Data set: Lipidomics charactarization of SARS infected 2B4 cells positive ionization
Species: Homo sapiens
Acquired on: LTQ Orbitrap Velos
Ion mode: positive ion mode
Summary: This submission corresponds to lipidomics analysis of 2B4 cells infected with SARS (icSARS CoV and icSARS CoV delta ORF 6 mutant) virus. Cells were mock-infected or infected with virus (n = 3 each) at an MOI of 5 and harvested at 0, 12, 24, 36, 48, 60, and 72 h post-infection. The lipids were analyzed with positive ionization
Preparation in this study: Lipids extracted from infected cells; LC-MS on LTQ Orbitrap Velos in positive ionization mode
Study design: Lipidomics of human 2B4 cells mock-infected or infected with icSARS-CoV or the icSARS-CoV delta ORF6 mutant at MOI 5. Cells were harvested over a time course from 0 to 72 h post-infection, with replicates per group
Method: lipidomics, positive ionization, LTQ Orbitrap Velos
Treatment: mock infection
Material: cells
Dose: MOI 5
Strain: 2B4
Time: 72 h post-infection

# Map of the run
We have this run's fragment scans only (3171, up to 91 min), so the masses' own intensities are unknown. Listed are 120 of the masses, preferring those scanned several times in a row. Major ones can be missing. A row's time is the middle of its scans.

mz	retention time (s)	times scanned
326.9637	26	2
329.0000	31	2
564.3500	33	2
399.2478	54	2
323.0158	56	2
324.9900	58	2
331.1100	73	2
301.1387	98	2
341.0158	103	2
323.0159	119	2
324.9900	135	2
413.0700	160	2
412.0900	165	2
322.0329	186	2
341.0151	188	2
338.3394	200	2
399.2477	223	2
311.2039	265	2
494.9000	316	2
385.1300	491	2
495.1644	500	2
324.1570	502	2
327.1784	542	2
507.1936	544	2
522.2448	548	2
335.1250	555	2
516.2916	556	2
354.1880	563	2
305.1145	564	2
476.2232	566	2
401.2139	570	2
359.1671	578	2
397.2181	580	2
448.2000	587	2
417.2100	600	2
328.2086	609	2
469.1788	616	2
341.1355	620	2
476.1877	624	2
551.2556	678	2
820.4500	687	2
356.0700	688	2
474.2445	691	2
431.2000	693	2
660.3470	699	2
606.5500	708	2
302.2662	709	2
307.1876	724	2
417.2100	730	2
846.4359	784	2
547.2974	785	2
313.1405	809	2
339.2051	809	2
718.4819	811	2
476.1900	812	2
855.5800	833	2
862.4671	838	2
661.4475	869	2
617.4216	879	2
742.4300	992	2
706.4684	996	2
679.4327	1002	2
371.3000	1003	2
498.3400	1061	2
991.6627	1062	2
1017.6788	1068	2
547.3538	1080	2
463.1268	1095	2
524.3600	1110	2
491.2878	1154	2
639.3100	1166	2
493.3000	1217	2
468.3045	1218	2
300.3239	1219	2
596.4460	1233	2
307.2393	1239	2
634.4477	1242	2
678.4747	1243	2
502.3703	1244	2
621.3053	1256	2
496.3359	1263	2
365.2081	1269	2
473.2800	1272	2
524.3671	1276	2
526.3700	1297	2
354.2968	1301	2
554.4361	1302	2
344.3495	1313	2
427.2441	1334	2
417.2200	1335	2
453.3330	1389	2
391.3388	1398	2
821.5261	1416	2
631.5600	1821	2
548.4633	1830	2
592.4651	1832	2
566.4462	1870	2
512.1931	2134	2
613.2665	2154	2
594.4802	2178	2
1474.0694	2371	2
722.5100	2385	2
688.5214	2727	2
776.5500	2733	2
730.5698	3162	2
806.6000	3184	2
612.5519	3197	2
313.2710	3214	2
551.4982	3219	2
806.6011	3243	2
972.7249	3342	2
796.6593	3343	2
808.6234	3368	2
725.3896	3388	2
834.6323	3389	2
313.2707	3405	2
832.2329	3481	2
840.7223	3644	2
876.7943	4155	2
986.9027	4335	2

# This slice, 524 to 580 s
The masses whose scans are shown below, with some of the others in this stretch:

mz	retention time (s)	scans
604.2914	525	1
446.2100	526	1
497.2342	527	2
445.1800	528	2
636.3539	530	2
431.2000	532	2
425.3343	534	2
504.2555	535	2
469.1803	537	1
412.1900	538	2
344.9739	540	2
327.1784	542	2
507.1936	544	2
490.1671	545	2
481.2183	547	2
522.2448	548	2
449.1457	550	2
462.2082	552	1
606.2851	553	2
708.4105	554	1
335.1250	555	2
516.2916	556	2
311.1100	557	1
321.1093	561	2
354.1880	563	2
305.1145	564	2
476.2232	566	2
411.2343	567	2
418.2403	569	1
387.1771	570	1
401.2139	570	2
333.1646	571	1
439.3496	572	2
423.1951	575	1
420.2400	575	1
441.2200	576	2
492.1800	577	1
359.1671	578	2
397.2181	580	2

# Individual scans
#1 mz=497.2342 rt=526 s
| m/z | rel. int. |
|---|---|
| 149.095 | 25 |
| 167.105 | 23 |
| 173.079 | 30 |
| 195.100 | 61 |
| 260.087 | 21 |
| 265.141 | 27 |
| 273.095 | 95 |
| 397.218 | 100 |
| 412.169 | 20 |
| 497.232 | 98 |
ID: Tentative formulas, best first: C25H37O10+, score 0.86. If C25H37O10+: peaks explained: 397.218 C21H33O7+, 273.095 C12H17O7+, 265.141 C15H21O4+, 195.100 C11H15O3+, 173.079 C8H13O4+, 167.105 C10H15O2+, 149.095 C10H13O+. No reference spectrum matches.

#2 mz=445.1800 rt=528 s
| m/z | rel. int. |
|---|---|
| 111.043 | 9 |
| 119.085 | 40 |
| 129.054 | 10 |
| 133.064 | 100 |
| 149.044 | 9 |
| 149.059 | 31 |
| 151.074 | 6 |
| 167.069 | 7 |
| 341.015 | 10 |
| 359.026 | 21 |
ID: Low-mass fragments fit 129.054 C6H9O3+, 119.085 C9H11+, 111.043 C6H7O2+. Tentative formulas, best first: C22H30NaO8+, score 0.16. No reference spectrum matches.

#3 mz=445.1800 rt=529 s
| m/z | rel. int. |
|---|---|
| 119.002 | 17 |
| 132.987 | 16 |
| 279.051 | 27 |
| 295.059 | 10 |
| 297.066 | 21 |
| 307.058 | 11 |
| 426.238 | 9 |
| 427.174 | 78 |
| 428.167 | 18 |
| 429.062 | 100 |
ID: Tentative composition C22H30NaO8+. Some main peaks are unassigned, so the spectrum may be mixed.

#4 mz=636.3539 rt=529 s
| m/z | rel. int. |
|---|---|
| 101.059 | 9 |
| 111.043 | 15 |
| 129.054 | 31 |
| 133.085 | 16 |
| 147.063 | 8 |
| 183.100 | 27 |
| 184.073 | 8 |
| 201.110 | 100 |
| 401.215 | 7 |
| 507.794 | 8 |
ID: C30H54NO13+; most likely C30H50O13 as [M+NH4]+. No structure assigned. Confidence 0.88.
Structure candidates for C30H50O13 [M+NH4]+, most likely first:
- 19% O=C(O)CCCCC(=O)OCCCCOC(=O)CCCCC(=O)OCCCCOC(=O)CCCCC(=O)OCCCCO (in silico)
- 81% other
Peaks:
- 101.059 C5H9O2+
- 111.043 C6H7O2+
- 129.054 C6H9O3+
- 133.085 C6H13O3+
- 147.063 C6H11O4+
- 183.100 C10H15O3+
- 201.110 C10H17O4+
- 401.215 C20H33O8+

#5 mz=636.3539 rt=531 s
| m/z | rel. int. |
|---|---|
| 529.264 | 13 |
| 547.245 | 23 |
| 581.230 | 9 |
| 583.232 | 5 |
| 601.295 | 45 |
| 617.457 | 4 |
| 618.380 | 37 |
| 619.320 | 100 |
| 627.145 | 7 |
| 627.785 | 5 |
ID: Composition C30H54NO13+; not identified further. This scan alone may not settle the call. Some main peaks are unassigned, so the spectrum may be mixed.

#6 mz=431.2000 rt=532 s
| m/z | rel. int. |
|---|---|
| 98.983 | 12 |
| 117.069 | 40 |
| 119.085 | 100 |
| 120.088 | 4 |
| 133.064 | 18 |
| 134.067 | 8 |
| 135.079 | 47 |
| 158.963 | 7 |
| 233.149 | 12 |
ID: Low-mass fragments fit 135.079 C9H11O+, 119.085 C9H11+, 117.069 C9H9+. No confident formula. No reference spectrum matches.

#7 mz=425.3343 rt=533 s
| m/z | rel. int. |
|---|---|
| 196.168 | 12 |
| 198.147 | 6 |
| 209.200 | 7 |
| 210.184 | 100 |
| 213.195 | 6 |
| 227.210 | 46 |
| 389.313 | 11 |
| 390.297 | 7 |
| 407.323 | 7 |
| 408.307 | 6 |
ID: Composition C24H45N2O4+; not identified further. Confidence 0.91.
Peaks:
- 196.168 C12H22NO+
- 198.147 C11H20NO2+
- 209.200 C13H25N2+
- 210.184 C13H24NO+
- 213.195 C12H25N2O+
- 227.210 C13H27N2O+
- 389.313 C24H41N2O2+
- 390.297 C24H40NO3+
- 407.323 C24H43N2O3+
- 408.307 C24H42NO4+

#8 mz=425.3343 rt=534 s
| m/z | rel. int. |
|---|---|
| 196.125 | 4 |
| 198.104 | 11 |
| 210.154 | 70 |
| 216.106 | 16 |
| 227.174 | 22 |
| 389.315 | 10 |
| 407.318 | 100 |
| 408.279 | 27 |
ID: Tentative composition C24H45N2O4+.

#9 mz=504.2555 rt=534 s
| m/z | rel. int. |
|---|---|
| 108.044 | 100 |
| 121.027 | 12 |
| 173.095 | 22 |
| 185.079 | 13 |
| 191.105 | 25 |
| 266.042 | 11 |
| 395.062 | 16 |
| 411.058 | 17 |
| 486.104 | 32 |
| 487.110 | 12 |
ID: Tentative composition C27H38NO8+. Confidence 0.51.
Peaks:
- 108.044 C6H6NO+
- 121.027 C7H5O2+
- 173.095 C12H13O+
- 185.079 C9H13O4+
- 191.105 C12H15O2+
- 266.042 C15H8NO4+

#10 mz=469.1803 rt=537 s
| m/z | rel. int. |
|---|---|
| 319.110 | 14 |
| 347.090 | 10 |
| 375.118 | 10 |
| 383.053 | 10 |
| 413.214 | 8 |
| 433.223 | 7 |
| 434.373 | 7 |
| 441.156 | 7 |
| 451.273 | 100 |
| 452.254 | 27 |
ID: Tentative composition C24H30NaO8+. This scan alone may not settle the call. Some main peaks are unassigned, so the spectrum may be mixed.

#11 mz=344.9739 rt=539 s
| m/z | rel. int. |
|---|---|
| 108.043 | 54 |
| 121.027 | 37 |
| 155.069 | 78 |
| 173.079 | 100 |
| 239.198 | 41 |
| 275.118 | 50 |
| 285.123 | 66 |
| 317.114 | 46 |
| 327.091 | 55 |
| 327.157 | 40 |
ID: Low-mass fragments fit 108.043 C6H6NO+. No confident formula. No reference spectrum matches.

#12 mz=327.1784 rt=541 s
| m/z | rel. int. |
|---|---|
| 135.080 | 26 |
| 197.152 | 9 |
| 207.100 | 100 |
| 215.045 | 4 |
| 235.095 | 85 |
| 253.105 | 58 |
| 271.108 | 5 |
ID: C17H27O6+; most likely C17H26O6 as [M+H]+. No structure assigned. Confidence 0.84.
Peaks:
- 135.080 C9H11O+
- 197.152 C12H21O2+
- 207.100 C12H15O3+
- 253.105 C13H17O5+

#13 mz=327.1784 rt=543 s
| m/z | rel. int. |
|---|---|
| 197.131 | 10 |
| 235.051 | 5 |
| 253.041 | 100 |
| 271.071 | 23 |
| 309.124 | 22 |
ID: Tentative composition C17H27O6+. This scan alone may not settle the call. Some main peaks are unassigned, so the spectrum may be mixed.

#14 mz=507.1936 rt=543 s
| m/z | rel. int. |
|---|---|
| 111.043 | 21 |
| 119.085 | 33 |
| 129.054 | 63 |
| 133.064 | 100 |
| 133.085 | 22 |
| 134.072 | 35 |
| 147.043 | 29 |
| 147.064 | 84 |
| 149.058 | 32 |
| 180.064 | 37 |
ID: Low-mass fragments fit 133.085 C6H13O3+, 129.054 C6H9O3+, 119.085 C9H11+, 111.043 C6H7O2+. Tentative formulas, best first: C24H31N2O10+, score 0.45. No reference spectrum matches.

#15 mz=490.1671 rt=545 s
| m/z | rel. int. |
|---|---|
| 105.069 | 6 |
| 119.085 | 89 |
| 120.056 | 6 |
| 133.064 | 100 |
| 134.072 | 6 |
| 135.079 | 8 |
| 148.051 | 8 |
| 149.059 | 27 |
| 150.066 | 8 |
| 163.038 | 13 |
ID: The ion is best explained as C24H28NO10+.
Peaks:
- 105.069 C8H9+
- 119.085 C9H11+
- 133.064 C9H9O+
- 135.079 C9H11O+
- 149.059 C9H9O2+
- 163.038 C9H7O3+

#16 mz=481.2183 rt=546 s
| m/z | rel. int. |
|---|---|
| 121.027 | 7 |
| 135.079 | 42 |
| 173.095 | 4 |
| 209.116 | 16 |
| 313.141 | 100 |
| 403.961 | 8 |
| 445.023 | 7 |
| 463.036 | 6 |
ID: C28H33O7+; most likely C28H32O7 as [M+H]+. No structure assigned. Confidence 0.93. Class: Benzene and substituted derivatives.
Structure candidates for C28H32O7 [M+H]+, most likely first:
- 20% CC(C)(c1ccc(OCC(O)CO)cc1)c1ccc(OCC(O)COc2ccc(C=O)cc2)cc1 (in silico)
- 80% other
Peaks:
- 121.027 C7H5O2+
- 135.079 C9H11O+
- 173.095 C12H13O+
- 209.116 C12H17O3+
- 313.141 C19H21O4+

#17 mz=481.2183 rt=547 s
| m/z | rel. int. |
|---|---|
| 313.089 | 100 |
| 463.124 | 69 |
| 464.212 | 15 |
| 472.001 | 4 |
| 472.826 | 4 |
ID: Composition C28H33O7+; not identified further. This scan alone may not settle the call. Some main peaks are unassigned, so the spectrum may be mixed.

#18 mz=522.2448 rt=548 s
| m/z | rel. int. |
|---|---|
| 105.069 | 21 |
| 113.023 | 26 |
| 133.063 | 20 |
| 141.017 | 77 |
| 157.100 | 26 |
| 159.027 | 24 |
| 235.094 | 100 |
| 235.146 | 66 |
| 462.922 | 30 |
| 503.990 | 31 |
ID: Tentative composition C30H36NO7+. Confidence 0.59.
Peaks:
- 105.069 C8H9+
- 113.023 C5H5O3+
- 133.063 C9H9O+
- 141.017 C6H5O4+
- 157.100 C12H13+
- 159.027 C6H7O5+
- 235.094 C13H15O4+
- 235.146 C18H19+

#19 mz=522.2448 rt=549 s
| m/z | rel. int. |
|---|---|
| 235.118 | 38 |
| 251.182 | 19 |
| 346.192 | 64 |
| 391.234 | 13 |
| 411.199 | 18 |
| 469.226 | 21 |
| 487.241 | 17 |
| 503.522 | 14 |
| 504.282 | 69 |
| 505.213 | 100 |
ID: Tentative composition C30H36NO7+. This ion alone may not settle the call.

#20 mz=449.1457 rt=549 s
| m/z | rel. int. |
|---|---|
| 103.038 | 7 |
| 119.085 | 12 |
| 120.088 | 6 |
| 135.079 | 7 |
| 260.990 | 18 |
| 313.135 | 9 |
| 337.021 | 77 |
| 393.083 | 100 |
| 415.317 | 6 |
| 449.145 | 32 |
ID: Tentative composition C19H31O8P2+. This scan alone may not settle the call. Confidence 0.66.
Structure candidates for C19H30O8P2 [M+H]+, most likely first:
- 32% CC(C)(C)c1ccc(OP2(=O)OCC3(COP(=O)(O)OC3)CO2)c(C(C)(C)C)c1
- 68% other
Peaks:
- 103.038 C4H7O3+
- 119.085 C9H11+
- 135.079 C9H11O+
- 260.990 C5H11O8P2+
- 337.021 C11H15O8P2+
- 393.083 C15H23O8P2+
- 449.145 precursor

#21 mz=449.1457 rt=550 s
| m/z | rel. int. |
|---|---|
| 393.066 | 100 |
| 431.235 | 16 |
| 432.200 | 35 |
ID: Tentative composition C19H31O8P2+. This scan alone may not settle the call. Some main peaks are unassigned, so the spectrum may be mixed.

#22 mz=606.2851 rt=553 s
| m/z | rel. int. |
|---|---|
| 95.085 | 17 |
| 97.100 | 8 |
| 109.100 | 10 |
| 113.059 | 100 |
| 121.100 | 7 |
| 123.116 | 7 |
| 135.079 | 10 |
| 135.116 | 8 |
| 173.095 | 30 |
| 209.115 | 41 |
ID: C31H44NO11+; most likely C31H40O11 as [M+NH4]+. No structure assigned. Confidence 0.79. Class: Benzene and substituted derivatives.
Peaks:
- 95.085 C7H11+
- 97.100 C7H13+
- 109.100 C8H13+
- 113.059 C6H9O2+
- 121.100 C9H13+
- 123.116 C9H15+
- 135.079 C9H11O+
- 135.116 C10H15+
- 173.095 C12H13O+
- 209.115 C12H17O3+

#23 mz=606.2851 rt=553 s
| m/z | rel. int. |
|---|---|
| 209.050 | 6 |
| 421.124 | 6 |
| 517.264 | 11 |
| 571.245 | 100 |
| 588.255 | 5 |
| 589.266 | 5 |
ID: Composition C31H44NO11+; not identified further. This scan alone may not settle the call.

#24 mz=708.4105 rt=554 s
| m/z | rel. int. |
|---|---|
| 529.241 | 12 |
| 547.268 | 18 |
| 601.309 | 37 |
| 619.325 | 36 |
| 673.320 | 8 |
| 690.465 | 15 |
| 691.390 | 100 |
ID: Composition C34H62NO14+; not identified further. This scan alone may not settle the call.

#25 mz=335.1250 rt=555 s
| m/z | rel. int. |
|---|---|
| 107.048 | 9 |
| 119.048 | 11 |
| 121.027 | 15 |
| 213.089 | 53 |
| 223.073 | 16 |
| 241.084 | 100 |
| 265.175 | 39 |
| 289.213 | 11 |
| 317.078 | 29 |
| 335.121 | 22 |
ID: Tentative composition C21H19O4+. Confidence 0.59.
Peaks:
- 107.048 C7H7O+
- 119.048 C8H7O+
- 121.027 C7H5O2+
- 213.089 C14H13O2+
- 223.073 C15H11O2+
- 241.084 C15H13O3+
- 335.121 precursor

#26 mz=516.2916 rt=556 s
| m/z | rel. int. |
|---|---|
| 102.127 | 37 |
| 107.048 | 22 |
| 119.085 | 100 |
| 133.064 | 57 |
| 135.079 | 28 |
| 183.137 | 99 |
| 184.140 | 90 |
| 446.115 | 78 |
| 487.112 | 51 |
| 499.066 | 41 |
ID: Low-mass fragments fit 135.079 C9H11O+, 119.085 C9H11+, 107.048 C7H7O+, 102.127 C6H16N+. No confident formula. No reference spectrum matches.

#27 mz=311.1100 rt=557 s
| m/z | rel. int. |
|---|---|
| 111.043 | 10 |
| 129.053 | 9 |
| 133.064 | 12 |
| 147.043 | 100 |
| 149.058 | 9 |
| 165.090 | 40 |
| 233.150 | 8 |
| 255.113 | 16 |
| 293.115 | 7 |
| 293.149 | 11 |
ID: C15H19O7+; most likely C15H18O7 as [M+H]+. No structure assigned. Confidence 0.92.
Peaks:
- 111.043 C6H7O2+
- 129.053 C6H9O3+
- 133.064 C9H9O+
- 147.043 C9H7O2+
- 149.058 C9H9O2+
- 165.090 C10H13O2+

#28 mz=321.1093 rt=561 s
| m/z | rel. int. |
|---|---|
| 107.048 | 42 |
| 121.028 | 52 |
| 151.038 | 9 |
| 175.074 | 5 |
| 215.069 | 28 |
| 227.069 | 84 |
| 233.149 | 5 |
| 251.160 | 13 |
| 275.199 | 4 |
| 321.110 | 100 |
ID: C20H17O4+; most likely C20H16O4 as [M+H]+. No structure assigned. Confidence 0.89.
Peaks:
- 107.048 C7H7O+
- 121.028 C7H5O2+
- 151.038 C8H7O3+
- 175.074 C11H11O2+
- 215.069 C13H11O3+
- 227.069 C14H11O3+
- 321.110 precursor

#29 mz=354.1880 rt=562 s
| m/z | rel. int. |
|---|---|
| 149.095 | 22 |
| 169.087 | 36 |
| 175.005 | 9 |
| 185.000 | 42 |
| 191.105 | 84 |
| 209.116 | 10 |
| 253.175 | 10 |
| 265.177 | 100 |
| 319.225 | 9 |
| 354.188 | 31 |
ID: Tentative composition C18H28NO6+. The call may need more than this one scan. Confidence 0.54.
Peaks:
- 149.095 C10H13O+
- 169.087 C12H11N+•
- 191.105 C12H15O2+
- 209.116 C12H17O3+
- 265.177 C16H25O3+
- 354.188 precursor

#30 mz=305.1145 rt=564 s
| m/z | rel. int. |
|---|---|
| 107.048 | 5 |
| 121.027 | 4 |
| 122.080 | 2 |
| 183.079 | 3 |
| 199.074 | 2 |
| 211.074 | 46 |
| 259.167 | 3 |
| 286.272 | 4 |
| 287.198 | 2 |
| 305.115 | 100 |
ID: C20H17O3+; most likely C20H16O3 as [M+H]+. No structure assigned. Confidence 0.88.
Structure candidates for C20H16O3 [M+H]+, most likely first:
- 18% 4-[2,2-bis(4-hydroxyphenyl)ethenyl]phenol, Oc1ccc(C=C(c2ccc(O)cc2)c2ccc(O)cc2)cc1
- 14% Cc1cc(C(=C2C=CC(=O)C=C2)c2ccc(O)cc2)ccc1O
- 68% other
Peaks:
- 107.048 C7H7O+
- 121.027 C7H5O2+
- 183.079 C13H11O+
- 199.074 C13H11O2+
- 211.074 C14H11O2+
- 305.115 precursor

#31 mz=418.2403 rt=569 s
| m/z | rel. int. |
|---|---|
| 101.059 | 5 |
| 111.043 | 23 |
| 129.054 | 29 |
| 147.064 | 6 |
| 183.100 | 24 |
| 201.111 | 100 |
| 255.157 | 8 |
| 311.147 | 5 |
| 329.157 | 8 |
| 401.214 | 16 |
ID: Composition C20H36NO8+; not identified further. Confidence 1.00.
Peaks:
- 101.059 C5H9O2+
- 111.043 C6H7O2+
- 129.054 C6H9O3+
- 147.064 C6H11O4+
- 183.100 C10H15O3+
- 201.111 C10H17O4+
- 255.157 C14H23O4+
- 329.157 C16H25O7+
- 401.214 C20H33O8+

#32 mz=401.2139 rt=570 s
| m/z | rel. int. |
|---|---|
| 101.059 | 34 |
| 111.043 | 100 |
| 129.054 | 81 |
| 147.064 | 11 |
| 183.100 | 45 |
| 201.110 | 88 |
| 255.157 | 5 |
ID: Composition C20H33O8+; not identified further. Confidence 1.00. Class: Carboxylic acids and derivatives.
Peaks:
- 101.059 C5H9O2+
- 111.043 C6H7O2+
- 129.054 C6H9O3+
- 147.064 C6H11O4+
- 183.100 C10H15O3+
- 201.110 C10H17O4+
- 255.157 C14H23O4+

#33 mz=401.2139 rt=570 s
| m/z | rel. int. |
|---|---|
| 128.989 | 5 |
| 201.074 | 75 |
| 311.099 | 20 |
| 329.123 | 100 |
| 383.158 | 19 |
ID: Composition C20H33O8+; not identified further. This scan alone may not settle the call.

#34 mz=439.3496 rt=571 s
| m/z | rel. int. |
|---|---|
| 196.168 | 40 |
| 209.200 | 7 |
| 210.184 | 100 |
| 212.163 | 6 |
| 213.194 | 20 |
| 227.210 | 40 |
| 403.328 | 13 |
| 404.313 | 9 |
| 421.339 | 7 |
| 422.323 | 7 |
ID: Composition C25H47N2O4+; not identified further. Confidence 0.94.
Peaks:
- 196.168 C12H22NO+
- 209.200 C13H25N2+
- 210.184 C13H24NO+
- 212.163 C12H22NO2+
- 213.194 C12H25N2O+
- 227.210 C13H27N2O+
- 403.328 C25H43N2O2+
- 404.313 C25H42NO3+
- 421.339 C25H45N2O3+
- 422.323 C25H44NO4+

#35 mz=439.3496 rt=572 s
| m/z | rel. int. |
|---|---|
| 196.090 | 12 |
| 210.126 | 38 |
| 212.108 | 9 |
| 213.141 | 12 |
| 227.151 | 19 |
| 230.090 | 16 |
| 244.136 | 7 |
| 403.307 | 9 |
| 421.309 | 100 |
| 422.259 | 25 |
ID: Composition C25H47N2O4+; not identified further. This scan alone may not settle the call. Some main peaks are unassigned, so the spectrum may be mixed.

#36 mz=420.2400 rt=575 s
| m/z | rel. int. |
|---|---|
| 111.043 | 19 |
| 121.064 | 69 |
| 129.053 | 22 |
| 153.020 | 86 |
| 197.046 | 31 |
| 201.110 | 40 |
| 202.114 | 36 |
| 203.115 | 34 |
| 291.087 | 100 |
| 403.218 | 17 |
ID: [M+NH4]+ of C20H34O6S; a weak lead is entsufon, CC(C)(C)CC(C)(C)c1ccc(OCCOCCOCCS(=O)(=O)O)cc1 or something close to it. Confidence 0.52. Class: Benzene and substituted derivatives.
Structure candidates for C20H34O6S [M+NH4]+, most likely first:
- 45% entsufon, CC(C)(C)CC(C)(C)c1ccc(OCCOCCOCCS(=O)(=O)O)cc1
- 55% other
Peaks:
- 111.043 C6H7O2+
- 121.064 C8H9O+
- 129.053 C6H9O3+
- 153.020 C4H9O4S+
- 197.046 C6H13O5S+
- 201.110 C10H17O4+
- 291.087 C12H19O6S+

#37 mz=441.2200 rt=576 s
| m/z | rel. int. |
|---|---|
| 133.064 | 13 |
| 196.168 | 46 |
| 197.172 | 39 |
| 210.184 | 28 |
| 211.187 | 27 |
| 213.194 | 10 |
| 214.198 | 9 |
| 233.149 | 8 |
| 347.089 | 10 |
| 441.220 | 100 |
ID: Tentative composition C24H34NaO6+. This scan alone may not settle the call. Some main peaks are unassigned, so the spectrum may be mixed.

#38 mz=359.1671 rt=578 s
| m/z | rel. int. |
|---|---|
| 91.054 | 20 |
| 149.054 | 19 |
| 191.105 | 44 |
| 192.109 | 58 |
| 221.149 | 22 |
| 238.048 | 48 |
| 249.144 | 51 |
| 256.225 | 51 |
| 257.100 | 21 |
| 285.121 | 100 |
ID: Low-mass fragments fit 91.054 C7H7+. No confident formula. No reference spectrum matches.

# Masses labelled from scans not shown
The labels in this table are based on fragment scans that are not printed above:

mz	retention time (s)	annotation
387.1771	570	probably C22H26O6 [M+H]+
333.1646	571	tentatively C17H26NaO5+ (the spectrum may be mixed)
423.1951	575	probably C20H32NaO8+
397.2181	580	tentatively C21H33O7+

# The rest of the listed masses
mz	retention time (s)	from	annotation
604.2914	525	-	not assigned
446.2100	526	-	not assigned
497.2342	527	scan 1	not assigned
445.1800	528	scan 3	tentatively C22H30NaO8+ (the spectrum may be mixed)
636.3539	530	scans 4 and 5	probably C30H50O13 [M+NH4]+
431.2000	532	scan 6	not assigned
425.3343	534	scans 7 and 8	C24H45N2O4+
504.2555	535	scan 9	tentatively C27H38NO8+
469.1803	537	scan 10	tentatively C24H30NaO8+ (the spectrum may be mixed)
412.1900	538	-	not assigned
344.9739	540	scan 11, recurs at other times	not assigned (perhaps background, or a peak's tail)
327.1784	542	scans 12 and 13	probably C17H26O6 [M+H]+
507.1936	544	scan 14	not assigned
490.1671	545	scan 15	C24H28NO10+
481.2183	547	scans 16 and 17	probably C28H32O7 [M+H]+
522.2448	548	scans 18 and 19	tentatively C30H36NO7+
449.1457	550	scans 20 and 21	tentatively C19H31O8P2+
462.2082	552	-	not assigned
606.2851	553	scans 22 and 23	probably C31H40O11 [M+NH4]+
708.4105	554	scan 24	probably C34H62NO14+
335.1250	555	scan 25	tentatively C21H19O4+
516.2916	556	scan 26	not assigned
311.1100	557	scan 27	probably C15H18O7 [M+H]+
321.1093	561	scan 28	probably C20H16O4 [M+H]+
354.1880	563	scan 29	tentatively C18H28NO6+
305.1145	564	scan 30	probably C20H16O3 [M+H]+
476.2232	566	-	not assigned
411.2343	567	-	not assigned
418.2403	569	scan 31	C20H36NO8+
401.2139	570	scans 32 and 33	C20H33O8+
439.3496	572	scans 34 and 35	C25H47N2O4+
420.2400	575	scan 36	tentatively entsufon or an isomer, C20H34O6S [M+NH4]+, usually a lab contaminant
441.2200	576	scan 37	tentatively C24H34NaO6+ (the spectrum may be mixed)
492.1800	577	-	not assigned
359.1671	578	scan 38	not assigned